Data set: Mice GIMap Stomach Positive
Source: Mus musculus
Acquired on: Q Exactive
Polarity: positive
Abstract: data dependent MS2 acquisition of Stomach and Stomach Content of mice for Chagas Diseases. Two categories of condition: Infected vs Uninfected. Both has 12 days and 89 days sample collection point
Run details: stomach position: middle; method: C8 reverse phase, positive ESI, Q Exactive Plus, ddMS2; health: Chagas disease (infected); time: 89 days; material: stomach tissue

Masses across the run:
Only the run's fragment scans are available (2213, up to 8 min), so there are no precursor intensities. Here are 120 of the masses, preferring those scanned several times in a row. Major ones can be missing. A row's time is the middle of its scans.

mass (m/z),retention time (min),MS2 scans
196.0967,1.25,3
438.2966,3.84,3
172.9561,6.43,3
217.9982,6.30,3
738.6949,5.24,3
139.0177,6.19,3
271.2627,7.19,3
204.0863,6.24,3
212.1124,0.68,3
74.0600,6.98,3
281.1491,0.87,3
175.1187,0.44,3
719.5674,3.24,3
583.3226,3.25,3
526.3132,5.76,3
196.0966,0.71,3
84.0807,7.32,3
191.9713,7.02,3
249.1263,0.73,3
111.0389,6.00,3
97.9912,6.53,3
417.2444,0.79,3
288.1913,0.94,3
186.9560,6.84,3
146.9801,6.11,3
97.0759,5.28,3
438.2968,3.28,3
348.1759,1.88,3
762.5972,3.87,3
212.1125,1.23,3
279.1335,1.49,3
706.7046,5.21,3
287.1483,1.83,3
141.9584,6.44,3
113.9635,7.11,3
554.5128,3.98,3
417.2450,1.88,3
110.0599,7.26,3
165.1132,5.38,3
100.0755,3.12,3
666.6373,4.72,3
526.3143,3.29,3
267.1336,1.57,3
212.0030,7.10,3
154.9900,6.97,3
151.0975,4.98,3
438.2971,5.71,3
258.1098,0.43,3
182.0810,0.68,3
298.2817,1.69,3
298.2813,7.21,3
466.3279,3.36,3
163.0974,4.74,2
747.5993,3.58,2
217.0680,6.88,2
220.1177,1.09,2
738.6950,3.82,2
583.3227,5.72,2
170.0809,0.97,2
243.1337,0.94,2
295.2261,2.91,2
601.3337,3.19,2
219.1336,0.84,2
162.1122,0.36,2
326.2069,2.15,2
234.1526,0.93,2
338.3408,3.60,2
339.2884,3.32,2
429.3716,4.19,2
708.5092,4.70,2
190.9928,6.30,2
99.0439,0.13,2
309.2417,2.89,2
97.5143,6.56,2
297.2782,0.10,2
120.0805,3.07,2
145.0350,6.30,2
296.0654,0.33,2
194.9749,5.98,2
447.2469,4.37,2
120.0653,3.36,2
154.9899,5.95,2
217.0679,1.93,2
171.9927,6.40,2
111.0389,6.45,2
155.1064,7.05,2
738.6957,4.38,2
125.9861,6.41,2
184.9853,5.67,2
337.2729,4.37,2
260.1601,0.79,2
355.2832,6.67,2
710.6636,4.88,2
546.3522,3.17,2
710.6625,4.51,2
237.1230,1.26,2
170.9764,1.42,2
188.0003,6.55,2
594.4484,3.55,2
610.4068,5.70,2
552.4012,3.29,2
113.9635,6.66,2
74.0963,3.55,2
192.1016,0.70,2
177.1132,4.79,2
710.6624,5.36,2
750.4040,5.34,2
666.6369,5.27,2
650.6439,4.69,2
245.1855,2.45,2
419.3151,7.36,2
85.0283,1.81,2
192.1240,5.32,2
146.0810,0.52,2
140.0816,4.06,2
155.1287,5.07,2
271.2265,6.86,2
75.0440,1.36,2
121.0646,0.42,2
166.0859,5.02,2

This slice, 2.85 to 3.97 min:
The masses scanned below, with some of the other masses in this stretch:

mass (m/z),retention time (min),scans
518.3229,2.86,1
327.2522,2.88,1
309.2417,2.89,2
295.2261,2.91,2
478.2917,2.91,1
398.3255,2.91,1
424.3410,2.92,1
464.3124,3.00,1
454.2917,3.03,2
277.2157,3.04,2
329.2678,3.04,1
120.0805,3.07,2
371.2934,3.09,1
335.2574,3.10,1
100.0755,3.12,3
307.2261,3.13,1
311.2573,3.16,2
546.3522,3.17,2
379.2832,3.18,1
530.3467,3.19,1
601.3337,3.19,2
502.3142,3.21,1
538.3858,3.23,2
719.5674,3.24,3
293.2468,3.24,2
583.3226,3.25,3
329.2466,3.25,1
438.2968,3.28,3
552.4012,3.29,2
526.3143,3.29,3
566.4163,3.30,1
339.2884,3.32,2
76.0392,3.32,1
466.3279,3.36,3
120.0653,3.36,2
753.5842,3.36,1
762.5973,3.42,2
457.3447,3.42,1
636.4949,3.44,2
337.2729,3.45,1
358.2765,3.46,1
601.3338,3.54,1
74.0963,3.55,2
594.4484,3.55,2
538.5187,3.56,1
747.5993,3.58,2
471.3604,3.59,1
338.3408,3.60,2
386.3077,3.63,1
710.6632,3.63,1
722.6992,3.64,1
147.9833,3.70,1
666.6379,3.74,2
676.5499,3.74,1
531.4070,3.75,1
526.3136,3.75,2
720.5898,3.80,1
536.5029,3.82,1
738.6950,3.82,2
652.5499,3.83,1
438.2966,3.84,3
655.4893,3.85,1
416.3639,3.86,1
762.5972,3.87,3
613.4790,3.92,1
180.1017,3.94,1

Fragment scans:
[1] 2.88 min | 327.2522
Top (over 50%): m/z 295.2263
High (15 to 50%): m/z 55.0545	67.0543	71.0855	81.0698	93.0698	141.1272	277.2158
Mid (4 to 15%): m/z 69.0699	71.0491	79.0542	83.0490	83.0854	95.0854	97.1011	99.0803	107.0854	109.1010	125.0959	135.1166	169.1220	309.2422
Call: Likely formula C19H34O4 ([M+H]+, ion C19H35O4+). Estimated probability 0.99. Likely class: Fatty Acyls.
Annotated peaks: 55.0545: C4H7+; 67.0543: C5H7+; 69.0699: C5H9+; 71.0491: C4H7O+; 71.0855: C5H11+; 79.0542: C6H7+; 81.0698: C6H9+; 83.0490: C5H7O+; 83.0854: C6H11+; 93.0698: C7H9+; 95.0854: C7H11+; 97.1011: C7H13+; 99.0803: C6H11O+; 107.0854: C8H11+; 109.1010: C8H13+; 125.0959: C8H13O+; 135.1166: C10H15+ loss of C9H20O4; 141.1272: C9H17O+ loss of C10H18O3; 169.1220: C10H17O2+ loss of C9H18O2; 277.2158: C18H29O2+; 295.2263: C18H31O3+ loss of CH4O; 309.2422: C19H33O3+ loss of H2O
Candidates for C19H34O4 [M+H]+, with the chance of each: CCCCCC(=O)CCCC(=O)CCCCCCCC(=O)OC (in silico) (0.12); none of these (0.88)

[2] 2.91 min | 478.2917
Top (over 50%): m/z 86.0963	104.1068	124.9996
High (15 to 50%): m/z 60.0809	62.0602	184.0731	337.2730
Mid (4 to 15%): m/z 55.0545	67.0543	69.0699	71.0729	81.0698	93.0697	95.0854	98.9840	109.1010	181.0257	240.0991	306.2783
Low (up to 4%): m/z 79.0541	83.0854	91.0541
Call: The ion is C23H45NO7P+. Estimated probability 1.00.
Annotated peaks: 55.0545: C4H7+; 60.0809: C3H10N+; 62.0602: C2H8NO+; 67.0543: C5H7+; 69.0699: C5H9+; 81.0698: C6H9+; 86.0963: C5H12N+; 93.0697: C7H9+; 95.0854: C7H11+; 98.9840: H4O4P+; 104.1068: C5H14NO+; 109.1010: C8H13+; 124.9996: C2H6O4P+; 181.0257: C5H10O5P+; 184.0731: C5H15NO4P+; 240.0991: C8H19NO5P+; 306.2783: C20H36NO+ loss of C3H9O6P; 337.2730: C21H37O3+ loss of C2H8NO4P

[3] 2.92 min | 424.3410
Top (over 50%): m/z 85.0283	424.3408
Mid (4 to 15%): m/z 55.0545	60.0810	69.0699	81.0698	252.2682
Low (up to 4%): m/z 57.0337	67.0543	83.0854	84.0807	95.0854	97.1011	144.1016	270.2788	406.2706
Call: The ion is C25H46NO4+. Estimated probability 0.99.
Annotated peaks: 55.0545: C4H7+; 60.0810: C3H10N+; 69.0699: C5H9+; 81.0698: C6H9+; 85.0283: C4H5O2+; 252.2682: C17H34N+ loss of C8H12O4; 424.3408: C25H46NO4+ precursor

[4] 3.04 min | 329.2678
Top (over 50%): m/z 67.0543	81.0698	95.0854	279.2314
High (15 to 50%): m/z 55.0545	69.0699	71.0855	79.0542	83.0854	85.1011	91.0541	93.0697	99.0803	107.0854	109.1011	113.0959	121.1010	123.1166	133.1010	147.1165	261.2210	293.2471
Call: Likely formula C19H36O4 ([M+H]+, ion C19H37O4+). Estimated probability 0.85.
Annotated peaks: 55.0545: C4H7+; 67.0543: C5H7+; 69.0699: C5H9+; 71.0855: C5H11+; 79.0542: C6H7+; 81.0698: C6H9+; 83.0854: C6H11+; 85.1011: C6H13+; 91.0541: C7H7+; 93.0697: C7H9+; 95.0854: C7H11+; 99.0803: C6H11O+; 107.0854: C8H11+; 109.1011: C8H13+; 113.0959: C7H13O+; 121.1010: C9H13+; 123.1166: C9H15+; 133.1010: C10H13+; 147.1165: C11H15+; 261.2210: C18H29O+; 279.2314: C18H31O2+; 293.2471: C19H33O2+ loss of 2 H2O

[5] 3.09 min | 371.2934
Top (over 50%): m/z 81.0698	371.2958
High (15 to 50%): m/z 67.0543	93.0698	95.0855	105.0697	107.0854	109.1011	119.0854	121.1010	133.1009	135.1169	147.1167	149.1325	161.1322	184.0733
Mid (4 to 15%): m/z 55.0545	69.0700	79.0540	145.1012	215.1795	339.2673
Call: Mass differences fit CH4O to 339.2673. Fragments with one fitting formula: 161.1322 C12H17+, 149.1325 C11H17+, 147.1167 C11H15+, 145.1012 C11H13+, 135.1169 C10H15+, 133.1009 C10H13+, 121.1010 C9H13+, 119.0854 C9H11+, 109.1011 C8H13+, 107.0854 C8H11+, 105.0697 C8H9+, 95.0855 C7H11+, 93.0698 C7H9+, 81.0698 C6H9+, 79.0540 C6H7+, 69.0700 C5H9+, 67.0543 C5H7+, 55.0545 C4H7+.

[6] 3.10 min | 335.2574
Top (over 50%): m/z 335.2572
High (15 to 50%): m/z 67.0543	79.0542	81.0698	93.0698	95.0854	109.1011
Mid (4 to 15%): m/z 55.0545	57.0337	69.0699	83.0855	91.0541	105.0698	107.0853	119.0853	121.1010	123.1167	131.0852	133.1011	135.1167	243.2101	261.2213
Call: The ion is C21H35O3+. Estimated probability 1.00.
Annotated peaks: 55.0545: C4H7+; 57.0337: C3H5O+; 67.0543: C5H7+; 69.0699: C5H9+; 79.0542: C6H7+; 81.0698: C6H9+; 83.0855: C6H11+; 91.0541: C7H7+; 93.0698: C7H9+; 95.0854: C7H11+; 105.0698: C8H9+; 107.0853: C8H11+; 109.1011: C8H13+; 119.0853: C9H11+; 121.1010: C9H13+; 123.1167: C9H15+; 131.0852: C10H11+; 133.1011: C10H13+; 135.1167: C10H15+; 243.2101: C18H27+ loss of C3H8O3; 261.2213: C18H29O+ loss of C3H6O2; 335.2572: C21H35O3+ precursor

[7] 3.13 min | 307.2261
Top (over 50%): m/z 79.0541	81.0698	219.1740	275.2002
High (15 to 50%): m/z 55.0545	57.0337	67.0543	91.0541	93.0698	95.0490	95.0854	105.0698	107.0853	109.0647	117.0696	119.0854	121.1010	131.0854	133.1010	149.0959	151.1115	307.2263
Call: The ion is C19H31O3+. Estimated probability 1.00.
Annotated peaks: 55.0545: C4H7+; 57.0337: C3H5O+; 67.0543: C5H7+; 79.0541: C6H7+; 81.0698: C6H9+; 91.0541: C7H7+; 93.0698: C7H9+; 95.0490: C6H7O+; 95.0854: C7H11+; 105.0698: C8H9+; 107.0853: C8H11+; 109.0647: C7H9O+ loss of C12H22O2; 117.0696: C9H9+ loss of C10H22O3; 119.0854: C9H11+ loss of C10H20O3; 121.1010: C9H13+ loss of C10H18O3; 131.0854: C10H11+ loss of C9H20O3; 133.1010: C10H13+ loss of C9H18O3; 149.0959: C10H13O+ loss of C9H18O2; 151.1115: C10H15O+ loss of C9H16O2; 219.1740: C15H23O+ loss of C4H8O2; 275.2002: C18H27O2+ loss of CH4O; 307.2263: C19H31O3+ precursor

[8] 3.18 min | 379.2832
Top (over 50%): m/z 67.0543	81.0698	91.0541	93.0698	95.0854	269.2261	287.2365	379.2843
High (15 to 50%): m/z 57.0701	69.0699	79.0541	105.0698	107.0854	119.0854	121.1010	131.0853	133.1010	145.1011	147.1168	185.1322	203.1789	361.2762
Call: Tentatively the lipid MG 20:4 (C23H38O4, [M+H]+). Estimated probability 0.61.
Annotated peaks: 57.0701: C4H9+; 67.0543: C5H7+; 69.0699: C5H9+; 79.0541: C6H7+; 81.0698: C6H9+; 91.0541: C7H7+; 93.0698: C7H9+; 95.0854: C7H11+; 105.0698: C8H9+; 107.0854: C8H11+; 119.0854: C9H11+; 121.1010: C9H13+; 131.0853: C10H11+; 133.1010: C10H13+; 145.1011: C11H13+; 147.1168: C11H15+; 185.1322: C14H17+; 203.1789: C15H23+ loss of C8H16O4; 269.2261: C20H29+; 287.2365: C20H31O+ loss of C3H8O3; 379.2843: C23H39O4+ precursor

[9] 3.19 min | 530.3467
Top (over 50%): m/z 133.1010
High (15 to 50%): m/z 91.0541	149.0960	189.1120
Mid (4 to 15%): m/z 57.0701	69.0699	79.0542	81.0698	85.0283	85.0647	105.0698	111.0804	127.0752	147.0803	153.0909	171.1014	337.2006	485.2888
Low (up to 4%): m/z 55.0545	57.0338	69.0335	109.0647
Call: The ion is C31H48NO6+. Estimated probability 0.97. Likely class: Benzene and substituted derivatives.
Annotated peaks: 57.0701: C4H9+; 69.0699: C5H9+; 79.0542: C6H7+; 81.0698: C6H9+; 85.0283: C4H5O2+; 85.0647: C5H9O+; 91.0541: C7H7+; 105.0698: C8H9+; 111.0804: C7H11O+; 127.0752: C7H11O2+; 133.1010: C10H13+; 147.0803: C10H11O+; 149.0960: C10H13O+; 153.0909: C9H13O2+; 171.1014: C9H15O3+; 189.1120: C9H17O4+; 337.2006: C19H29O5+ loss of C12H19NO; 485.2888: C29H41O6+ loss of C2H7N

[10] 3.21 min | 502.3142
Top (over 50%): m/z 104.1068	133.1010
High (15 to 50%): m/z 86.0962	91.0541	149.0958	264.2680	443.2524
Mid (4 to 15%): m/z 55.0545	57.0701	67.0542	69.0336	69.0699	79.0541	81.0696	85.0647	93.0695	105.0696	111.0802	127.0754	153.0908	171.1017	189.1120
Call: The ion is C29H44NO6+. Estimated probability 0.99.
Annotated peaks: 55.0545: C4H7+; 57.0701: C4H9+; 67.0542: C5H7+; 69.0336: C4H5O+; 69.0699: C5H9+; 79.0541: C6H7+; 81.0696: C6H9+; 85.0647: C5H9O+; 91.0541: C7H7+; 93.0695: C7H9+; 105.0696: C8H9+; 111.0802: C7H11O+; 127.0754: C7H11O2+; 133.1010: C10H13+; 149.0958: C10H13O+; 153.0908: C9H13O2+; 171.1017: C9H15O3+; 189.1120: C9H17O4+; 264.2680: C18H34N+

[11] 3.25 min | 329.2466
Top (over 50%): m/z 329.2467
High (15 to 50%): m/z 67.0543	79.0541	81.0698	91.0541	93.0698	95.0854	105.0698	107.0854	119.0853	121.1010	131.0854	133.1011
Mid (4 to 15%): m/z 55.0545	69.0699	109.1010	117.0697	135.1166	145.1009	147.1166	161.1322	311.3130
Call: The ion is C22H33O2+. Estimated probability 1.00.
Annotated peaks: 55.0545: C4H7+; 67.0543: C5H7+; 69.0699: C5H9+; 79.0541: C6H7+; 81.0698: C6H9+; 91.0541: C7H7+; 93.0698: C7H9+; 95.0854: C7H11+; 105.0698: C8H9+; 107.0854: C8H11+; 109.1010: C8H13+; 117.0697: C9H9+; 119.0853: C9H11+; 121.1010: C9H13+; 131.0854: C10H11+ loss of C12H22O2; 133.1011: C10H13+ loss of C12H20O2; 135.1166: C10H15+ loss of C12H18O2; 145.1009: C11H13+ loss of C11H20O2; 147.1166: C11H15+ loss of C11H18O2; 161.1322: C12H17+ loss of C10H16O2; 329.2467: C22H33O2+ precursor

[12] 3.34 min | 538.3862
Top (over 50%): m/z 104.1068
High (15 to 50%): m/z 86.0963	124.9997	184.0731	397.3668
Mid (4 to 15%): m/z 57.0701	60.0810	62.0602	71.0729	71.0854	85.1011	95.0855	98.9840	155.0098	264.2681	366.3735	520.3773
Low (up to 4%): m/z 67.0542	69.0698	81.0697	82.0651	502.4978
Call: The ion is C27H57NO7P+. Estimated probability 1.00. Likely class: Glycerophospholipids.
Annotated peaks: 57.0701: C4H9+; 60.0810: C3H10N+; 62.0602: C2H8NO+; 71.0854: C5H11+; 85.1011: C6H13+; 86.0963: C5H12N+; 95.0855: C7H11+; 98.9840: H4O4P+; 104.1068: C5H14NO+; 124.9997: C2H6O4P+; 155.0098: C3H8O5P+; 184.0731: C5H15NO4P+; 264.2681: C18H34N+; 366.3735: C24H48NO+ loss of C3H9O6P; 397.3668: C25H49O3+ loss of C2H8NO4P; 520.3773: C27H55NO6P+ loss of H2O

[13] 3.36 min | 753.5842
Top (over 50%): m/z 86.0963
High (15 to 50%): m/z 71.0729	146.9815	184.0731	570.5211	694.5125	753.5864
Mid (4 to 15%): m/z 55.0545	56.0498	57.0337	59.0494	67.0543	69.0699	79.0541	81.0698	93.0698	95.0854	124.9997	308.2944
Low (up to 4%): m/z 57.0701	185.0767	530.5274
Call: The ion is C41H83N2NaO6P+. Estimated probability 0.99. Likely class: Sphingolipids.
Annotated peaks: 55.0545: C4H7+; 56.0498: C3H6N+; 57.0337: C3H5O+; 59.0494: C3H7O+; 67.0543: C5H7+; 69.0699: C5H9+; 79.0541: C6H7+; 81.0698: C6H9+; 86.0963: C5H12N+; 93.0698: C7H9+; 95.0854: C7H11+; 146.9815: C2H5NaO4P+; 308.2944: C20H38NO+; 570.5211: C36H69NNaO2+ loss of C5H14NO4P; 694.5125: C38H74NNaO6P+ loss of C3H9N; 753.5864: C41H83N2NaO6P+ precursor

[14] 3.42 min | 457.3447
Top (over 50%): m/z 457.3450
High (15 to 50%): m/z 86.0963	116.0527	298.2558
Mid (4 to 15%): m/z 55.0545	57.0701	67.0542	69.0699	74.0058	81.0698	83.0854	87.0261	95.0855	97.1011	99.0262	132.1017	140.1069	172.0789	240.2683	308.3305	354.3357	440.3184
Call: Likely formula C25H48N2O3S ([M+H]+, ion C25H49N2O3S+). Estimated probability 0.91. Likely class: Carboxylic acids and derivatives.
Annotated peaks: 55.0545: C4H7+; 57.0701: C4H9+; 67.0542: C5H7+; 69.0699: C5H9+; 74.0058: C2H4NS+; 81.0698: C6H9+; 83.0854: C6H11+; 86.0963: C5H12N+; 87.0261: C4H7S+; 95.0855: C7H11+; 97.1011: C7H13+; 99.0262: C5H7S+; 116.0527: C5H10NS+; 132.1017: C6H14NO2+; 140.1069: C8H14NO+; 172.0789: C8H14NOS+; 240.2683: C16H34N+; 298.2558: C18H36NS+ loss of C7H13NO3; 308.3305: C21H42N+ loss of C4H7NO3S; 354.3357: C22H44NO2+ loss of C3H5NOS; 440.3184: C25H46NO3S+ loss of NH3; 457.3450: C25H49N2O3S+ precursor

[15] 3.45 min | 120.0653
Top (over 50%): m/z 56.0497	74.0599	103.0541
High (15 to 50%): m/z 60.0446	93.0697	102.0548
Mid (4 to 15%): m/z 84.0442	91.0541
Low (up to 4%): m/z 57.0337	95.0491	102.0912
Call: Likely formula C4H9NO3 ([M+H]+, ion C4H10NO3+). Estimated probability 0.95.
Annotated peaks: 56.0497: C3H6N+ loss of CH2O2 + H2O; 60.0446: C2H6NO+ loss of C2H4O2; 74.0599: C3H8NO+ loss of CH2O2; 84.0442: C4H6NO+ loss of 2 H2O; 102.0548: C4H8NO2+ loss of H2O
Candidates for C4H9NO3 [M+H]+, with the chance of each: threonine, CC(O)C(N)C(=O)O (0.46); O=C(O)CNCCO (0.07); none of these (0.47)

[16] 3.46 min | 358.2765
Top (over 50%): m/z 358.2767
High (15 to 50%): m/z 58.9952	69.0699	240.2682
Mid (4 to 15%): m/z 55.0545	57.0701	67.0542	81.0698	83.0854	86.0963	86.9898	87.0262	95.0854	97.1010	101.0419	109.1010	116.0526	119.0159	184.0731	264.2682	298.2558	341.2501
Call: Formula only (level 4): C20H39NO2S, [M+H]+.
Annotated peaks: 55.0545: C4H7+; 57.0701: C4H9+; 58.9952: C2H3S+; 67.0542: C5H7+; 69.0699: C5H9+; 81.0698: C6H9+; 83.0854: C6H11+; 86.0963: C5H12N+; 86.9898: C3H3OS+; 87.0262: C4H7S+; 95.0854: C7H11+; 97.1010: C7H13+; 101.0419: C5H9S+; 109.1010: C8H13+; 116.0526: C5H10NS+; 119.0159: C4H7O2S+; 240.2682: C16H34N+ loss of C4H6O2S; 264.2682: C18H34N+ loss of C2H6O2S; 298.2558: C18H36NS+ loss of C2H4O2; 341.2501: C20H37O2S+ loss of NH3; 358.2767: C20H40NO2S+ precursor

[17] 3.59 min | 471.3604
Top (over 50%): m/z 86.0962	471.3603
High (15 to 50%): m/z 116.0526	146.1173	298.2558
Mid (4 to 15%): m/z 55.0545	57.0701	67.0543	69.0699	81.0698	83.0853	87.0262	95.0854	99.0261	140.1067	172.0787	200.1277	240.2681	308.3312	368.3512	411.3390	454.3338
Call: Best ion formula, uncertain: C26H51N2O3S+. Estimated probability 0.66.
Annotated peaks: 55.0545: C4H7+; 57.0701: C4H9+; 67.0543: C5H7+; 69.0699: C5H9+; 81.0698: C6H9+; 83.0853: C6H11+; 86.0962: C5H12N+; 87.0262: C4H7S+; 95.0854: C7H11+; 99.0261: C5H7S+; 116.0526: C5H10NS+; 140.1067: C8H14NO+; 146.1173: C7H16NO2+; 172.0787: C8H14NOS+; 200.1277: C10H18NO3+; 240.2681: C16H34N+; 298.2558: C18H36NS+ loss of C8H15NO3; 308.3312: C21H42N+ loss of C5H9NO3S; 368.3512: C23H46NO2+ loss of C3H5NOS; 411.3390: C24H47N2OS+ loss of C2H4O2; 454.3338: C26H48NO3S+ loss of NH3; 471.3603: C26H51N2O3S+ precursor

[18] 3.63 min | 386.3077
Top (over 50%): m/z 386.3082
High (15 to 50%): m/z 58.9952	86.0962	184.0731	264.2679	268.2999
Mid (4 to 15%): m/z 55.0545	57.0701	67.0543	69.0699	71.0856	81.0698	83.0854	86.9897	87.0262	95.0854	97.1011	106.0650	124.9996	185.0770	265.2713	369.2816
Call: Mass differences fit NH3 to 369.2816. Fragments with one fitting formula: 106.0650 C7H8N+, 97.1011 C7H13+, 95.0854 C7H11+, 86.0962 C5H12N+, 83.0854 C6H11+, 81.0698 C6H9+, 71.0856 C5H11+, 69.0699 C5H9+, 67.0543 C5H7+, 57.0701 C4H9+, 55.0545 C4H7+.

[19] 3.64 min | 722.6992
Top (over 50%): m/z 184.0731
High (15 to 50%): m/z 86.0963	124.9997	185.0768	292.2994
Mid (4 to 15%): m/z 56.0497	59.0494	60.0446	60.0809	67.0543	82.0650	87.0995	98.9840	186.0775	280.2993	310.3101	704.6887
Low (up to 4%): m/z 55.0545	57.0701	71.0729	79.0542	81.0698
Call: Fragments with one fitting formula: 86.0963 C5H12N+, 82.0650 C5H8N+, 60.0809 C3H10N+, 60.0446 C2H6NO+, 59.0494 C3H7O+.

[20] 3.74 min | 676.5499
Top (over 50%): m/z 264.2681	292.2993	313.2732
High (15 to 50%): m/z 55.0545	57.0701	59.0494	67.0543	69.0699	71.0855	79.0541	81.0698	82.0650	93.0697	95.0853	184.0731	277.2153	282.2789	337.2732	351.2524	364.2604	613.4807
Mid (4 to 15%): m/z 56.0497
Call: Precursor ion composition C41H74NO6+; no structure assigned.
Annotated peaks: 55.0545: C4H7+; 57.0701: C4H9+; 59.0494: C3H7O+; 67.0543: C5H7+; 69.0699: C5H9+; 71.0855: C5H11+; 79.0541: C6H7+; 81.0698: C6H9+; 93.0697: C7H9+; 95.0853: C7H11+; 264.2681: C18H34N+; 277.2153: C18H29O2+; 282.2789: C18H36NO+; 292.2993: C20H38N+; 313.2732: C19H37O3+; 337.2732: C21H37O3+; 351.2524: C21H35O4+; 364.2604: C22H36O4+•; 613.4807: C39H65O5+

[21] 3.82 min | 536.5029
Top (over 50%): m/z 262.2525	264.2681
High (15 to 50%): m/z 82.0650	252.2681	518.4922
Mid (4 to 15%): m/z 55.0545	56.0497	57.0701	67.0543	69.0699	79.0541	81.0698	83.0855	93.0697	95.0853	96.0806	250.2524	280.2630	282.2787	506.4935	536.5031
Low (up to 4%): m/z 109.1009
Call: Level 3: Cer 34:2;O2 | C34H65NO3 | [M+H]+.
Annotated peaks: 55.0545: C4H7+; 56.0497: C3H6N+; 57.0701: C4H9+; 67.0543: C5H7+; 69.0699: C5H9+; 79.0541: C6H7+; 81.0698: C6H9+; 82.0650: C5H8N+; 83.0855: C6H11+; 93.0697: C7H9+; 95.0853: C7H11+; 96.0806: C6H10N+; 250.2524: C17H32N+; 252.2681: C17H34N+; 262.2525: C18H32N+; 264.2681: C18H34N+; 280.2630: C18H34NO+; 282.2787: C18H36NO+; 506.4935: C33H64NO2+ loss of CH2O; 518.4922: C34H64NO2+ loss of H2O; 536.5031: C34H66NO3+ precursor

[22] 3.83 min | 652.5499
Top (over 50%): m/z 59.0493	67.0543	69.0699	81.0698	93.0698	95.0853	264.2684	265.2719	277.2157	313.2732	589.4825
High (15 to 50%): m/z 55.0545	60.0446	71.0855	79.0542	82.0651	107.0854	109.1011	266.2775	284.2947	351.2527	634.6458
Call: The ion is C39H74NO6+. Estimated probability 0.98.
Annotated peaks: 55.0545: C4H7+; 59.0493: C3H7O+; 67.0543: C5H7+; 69.0699: C5H9+; 71.0855: C5H11+; 79.0542: C6H7+; 81.0698: C6H9+; 93.0698: C7H9+; 95.0853: C7H11+; 107.0854: C8H11+; 109.1011: C8H13+; 264.2684: C18H34N+; 277.2157: C18H29O2+; 284.2947: C18H38NO+; 313.2732: C19H37O3+; 351.2527: C21H35O4+; 589.4825: C37H65O5+

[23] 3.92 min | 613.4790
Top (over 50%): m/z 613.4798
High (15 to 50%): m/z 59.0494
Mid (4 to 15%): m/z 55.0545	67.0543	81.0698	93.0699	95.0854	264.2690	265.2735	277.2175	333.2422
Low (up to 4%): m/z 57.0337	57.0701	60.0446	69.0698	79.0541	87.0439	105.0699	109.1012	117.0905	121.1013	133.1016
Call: Likely formula C39H64O5 ([M+H]+, ion C39H65O5+). A better scan would help confirm this. Estimated probability 0.80.
Annotated peaks: 55.0545: C4H7+; 57.0337: C3H5O+; 57.0701: C4H9+; 59.0494: C3H7O+; 67.0543: C5H7+; 69.0698: C5H9+; 79.0541: C6H7+; 81.0698: C6H9+; 87.0439: C4H7O2+; 93.0699: C7H9+; 95.0854: C7H11+; 105.0699: C8H9+; 109.1012: C8H13+; 117.0905: C6H13O2+; 121.1013: C9H13+; 133.1016: C10H13+; 333.2422: C21H33O3+; 613.4798: C39H65O5+ precursor

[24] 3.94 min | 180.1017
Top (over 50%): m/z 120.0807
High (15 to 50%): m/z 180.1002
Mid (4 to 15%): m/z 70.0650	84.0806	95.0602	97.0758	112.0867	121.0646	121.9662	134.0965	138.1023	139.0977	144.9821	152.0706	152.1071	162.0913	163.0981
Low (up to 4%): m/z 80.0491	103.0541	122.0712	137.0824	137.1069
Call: Likely formula C10H13NO2 ([M+H]+, ion C10H14NO2+). Estimated probability 0.93.
Annotated peaks: 70.0650: C4H8N+ loss of C6H6O2; 84.0806: C5H10N+ loss of C5H4O2; 120.0807: C8H10N+ loss of C2H4O2; 121.0646: C8H9O+ loss of C2H5NO; 134.0965: C9H12N+ loss of CH2O2; 152.0706: C8H10NO2+ loss of C2H4; 152.1071: C9H14NO+ loss of CO; 162.0913: C10H12NO+ loss of H2O; 180.1002: C10H14NO2+ precursor
Candidates for C10H13NO2 [M+H]+, with the chance of each: Methyl l-phenylalaninate, COC(=O)C(N)Cc1ccccc1 (0.08); N-[4-(2-hydroxyethyl)phenyl]acetamide, CC(=O)Nc1ccc(CCO)cc1 (0.04); none of these (0.88)

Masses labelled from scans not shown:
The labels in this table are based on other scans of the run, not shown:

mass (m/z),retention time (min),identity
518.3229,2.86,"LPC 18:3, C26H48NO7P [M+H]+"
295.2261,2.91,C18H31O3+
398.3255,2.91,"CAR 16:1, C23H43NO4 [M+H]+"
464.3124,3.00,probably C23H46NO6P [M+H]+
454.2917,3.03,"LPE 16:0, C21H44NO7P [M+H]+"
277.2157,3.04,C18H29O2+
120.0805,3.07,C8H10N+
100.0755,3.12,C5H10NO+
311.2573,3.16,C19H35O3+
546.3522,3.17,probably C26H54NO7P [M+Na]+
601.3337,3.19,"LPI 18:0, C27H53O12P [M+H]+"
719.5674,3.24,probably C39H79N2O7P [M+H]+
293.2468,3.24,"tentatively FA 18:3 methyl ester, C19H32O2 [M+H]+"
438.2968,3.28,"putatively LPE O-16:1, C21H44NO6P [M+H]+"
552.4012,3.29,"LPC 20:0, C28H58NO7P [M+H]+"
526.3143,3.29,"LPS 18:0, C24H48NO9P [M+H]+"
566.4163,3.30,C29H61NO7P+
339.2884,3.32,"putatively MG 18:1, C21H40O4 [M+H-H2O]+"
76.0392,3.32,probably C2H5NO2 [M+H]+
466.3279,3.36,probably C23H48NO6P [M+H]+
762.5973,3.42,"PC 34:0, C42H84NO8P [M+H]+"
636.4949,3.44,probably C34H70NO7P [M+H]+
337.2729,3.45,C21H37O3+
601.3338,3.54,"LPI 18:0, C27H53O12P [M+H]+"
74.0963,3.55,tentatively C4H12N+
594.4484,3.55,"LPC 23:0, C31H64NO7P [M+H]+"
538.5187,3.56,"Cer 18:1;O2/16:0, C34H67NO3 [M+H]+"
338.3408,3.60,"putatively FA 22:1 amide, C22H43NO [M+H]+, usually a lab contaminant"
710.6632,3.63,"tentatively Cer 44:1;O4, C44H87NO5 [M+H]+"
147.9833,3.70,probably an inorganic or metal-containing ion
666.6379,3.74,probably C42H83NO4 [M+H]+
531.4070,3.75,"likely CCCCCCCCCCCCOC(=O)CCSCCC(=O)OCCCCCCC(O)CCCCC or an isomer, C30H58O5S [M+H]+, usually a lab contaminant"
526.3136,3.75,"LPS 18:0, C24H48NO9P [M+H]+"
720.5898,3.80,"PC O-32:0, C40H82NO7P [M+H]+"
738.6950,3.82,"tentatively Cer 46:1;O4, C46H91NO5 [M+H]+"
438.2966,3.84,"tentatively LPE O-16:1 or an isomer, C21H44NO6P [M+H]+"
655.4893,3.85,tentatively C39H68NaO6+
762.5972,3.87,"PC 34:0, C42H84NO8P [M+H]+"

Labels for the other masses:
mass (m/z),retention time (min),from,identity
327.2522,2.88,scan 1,probably C19H34O4 [M+H]+
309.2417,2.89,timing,probably [M+H-H2O]+ of the molecule that gives 327.2522 (C19H34O4)
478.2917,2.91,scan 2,C23H45NO7P+
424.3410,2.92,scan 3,C25H46NO4+
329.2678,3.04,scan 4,probably C19H36O4 [M+H]+
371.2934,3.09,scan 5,unassigned
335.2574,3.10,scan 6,C21H35O3+
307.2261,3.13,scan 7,C19H31O3+
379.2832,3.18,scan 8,"tentatively MG 20:4, C23H38O4 [M+H]+"
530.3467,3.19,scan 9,C31H48NO6+
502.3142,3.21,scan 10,C29H44NO6+
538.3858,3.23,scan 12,C27H57NO7P+
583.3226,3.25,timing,probably [M+H-H2O]+ of the molecule that gives 601.3337 (LPI 18:0)
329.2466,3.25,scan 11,C22H33O2+
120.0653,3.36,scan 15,probably C4H9NO3 [M+H]+
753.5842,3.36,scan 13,C41H83N2NaO6P+
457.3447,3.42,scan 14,probably C25H48N2O3S [M+H]+
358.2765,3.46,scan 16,probably C20H39NO2S [M+H]+
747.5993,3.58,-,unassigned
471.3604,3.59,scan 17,tentatively C26H51N2O3S+
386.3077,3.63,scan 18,unassigned
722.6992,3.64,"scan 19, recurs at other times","unassigned (perhaps background, or a peak's tail)"
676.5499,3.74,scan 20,C41H74NO6+
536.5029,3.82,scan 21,"Cer 34:2;O2, C34H65NO3 [M+H]+"
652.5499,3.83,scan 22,C39H74NO6+
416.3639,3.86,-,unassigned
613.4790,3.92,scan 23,probably C39H64O5 [M+H]+
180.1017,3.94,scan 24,probably C10H13NO2 [M+H]+

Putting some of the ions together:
- At 2.88 min, 2 masses probably come from one molecule, C19H34O4: 327.2522 [M+H]+ and 309.2417 [M+H-H2O]+.
- At 3.19 min, 2 masses probably come from one molecule, LPI 18:0 (C27H53O12P): 601.3337 [M+H]+ and 583.3226 [M+H-H2O]+.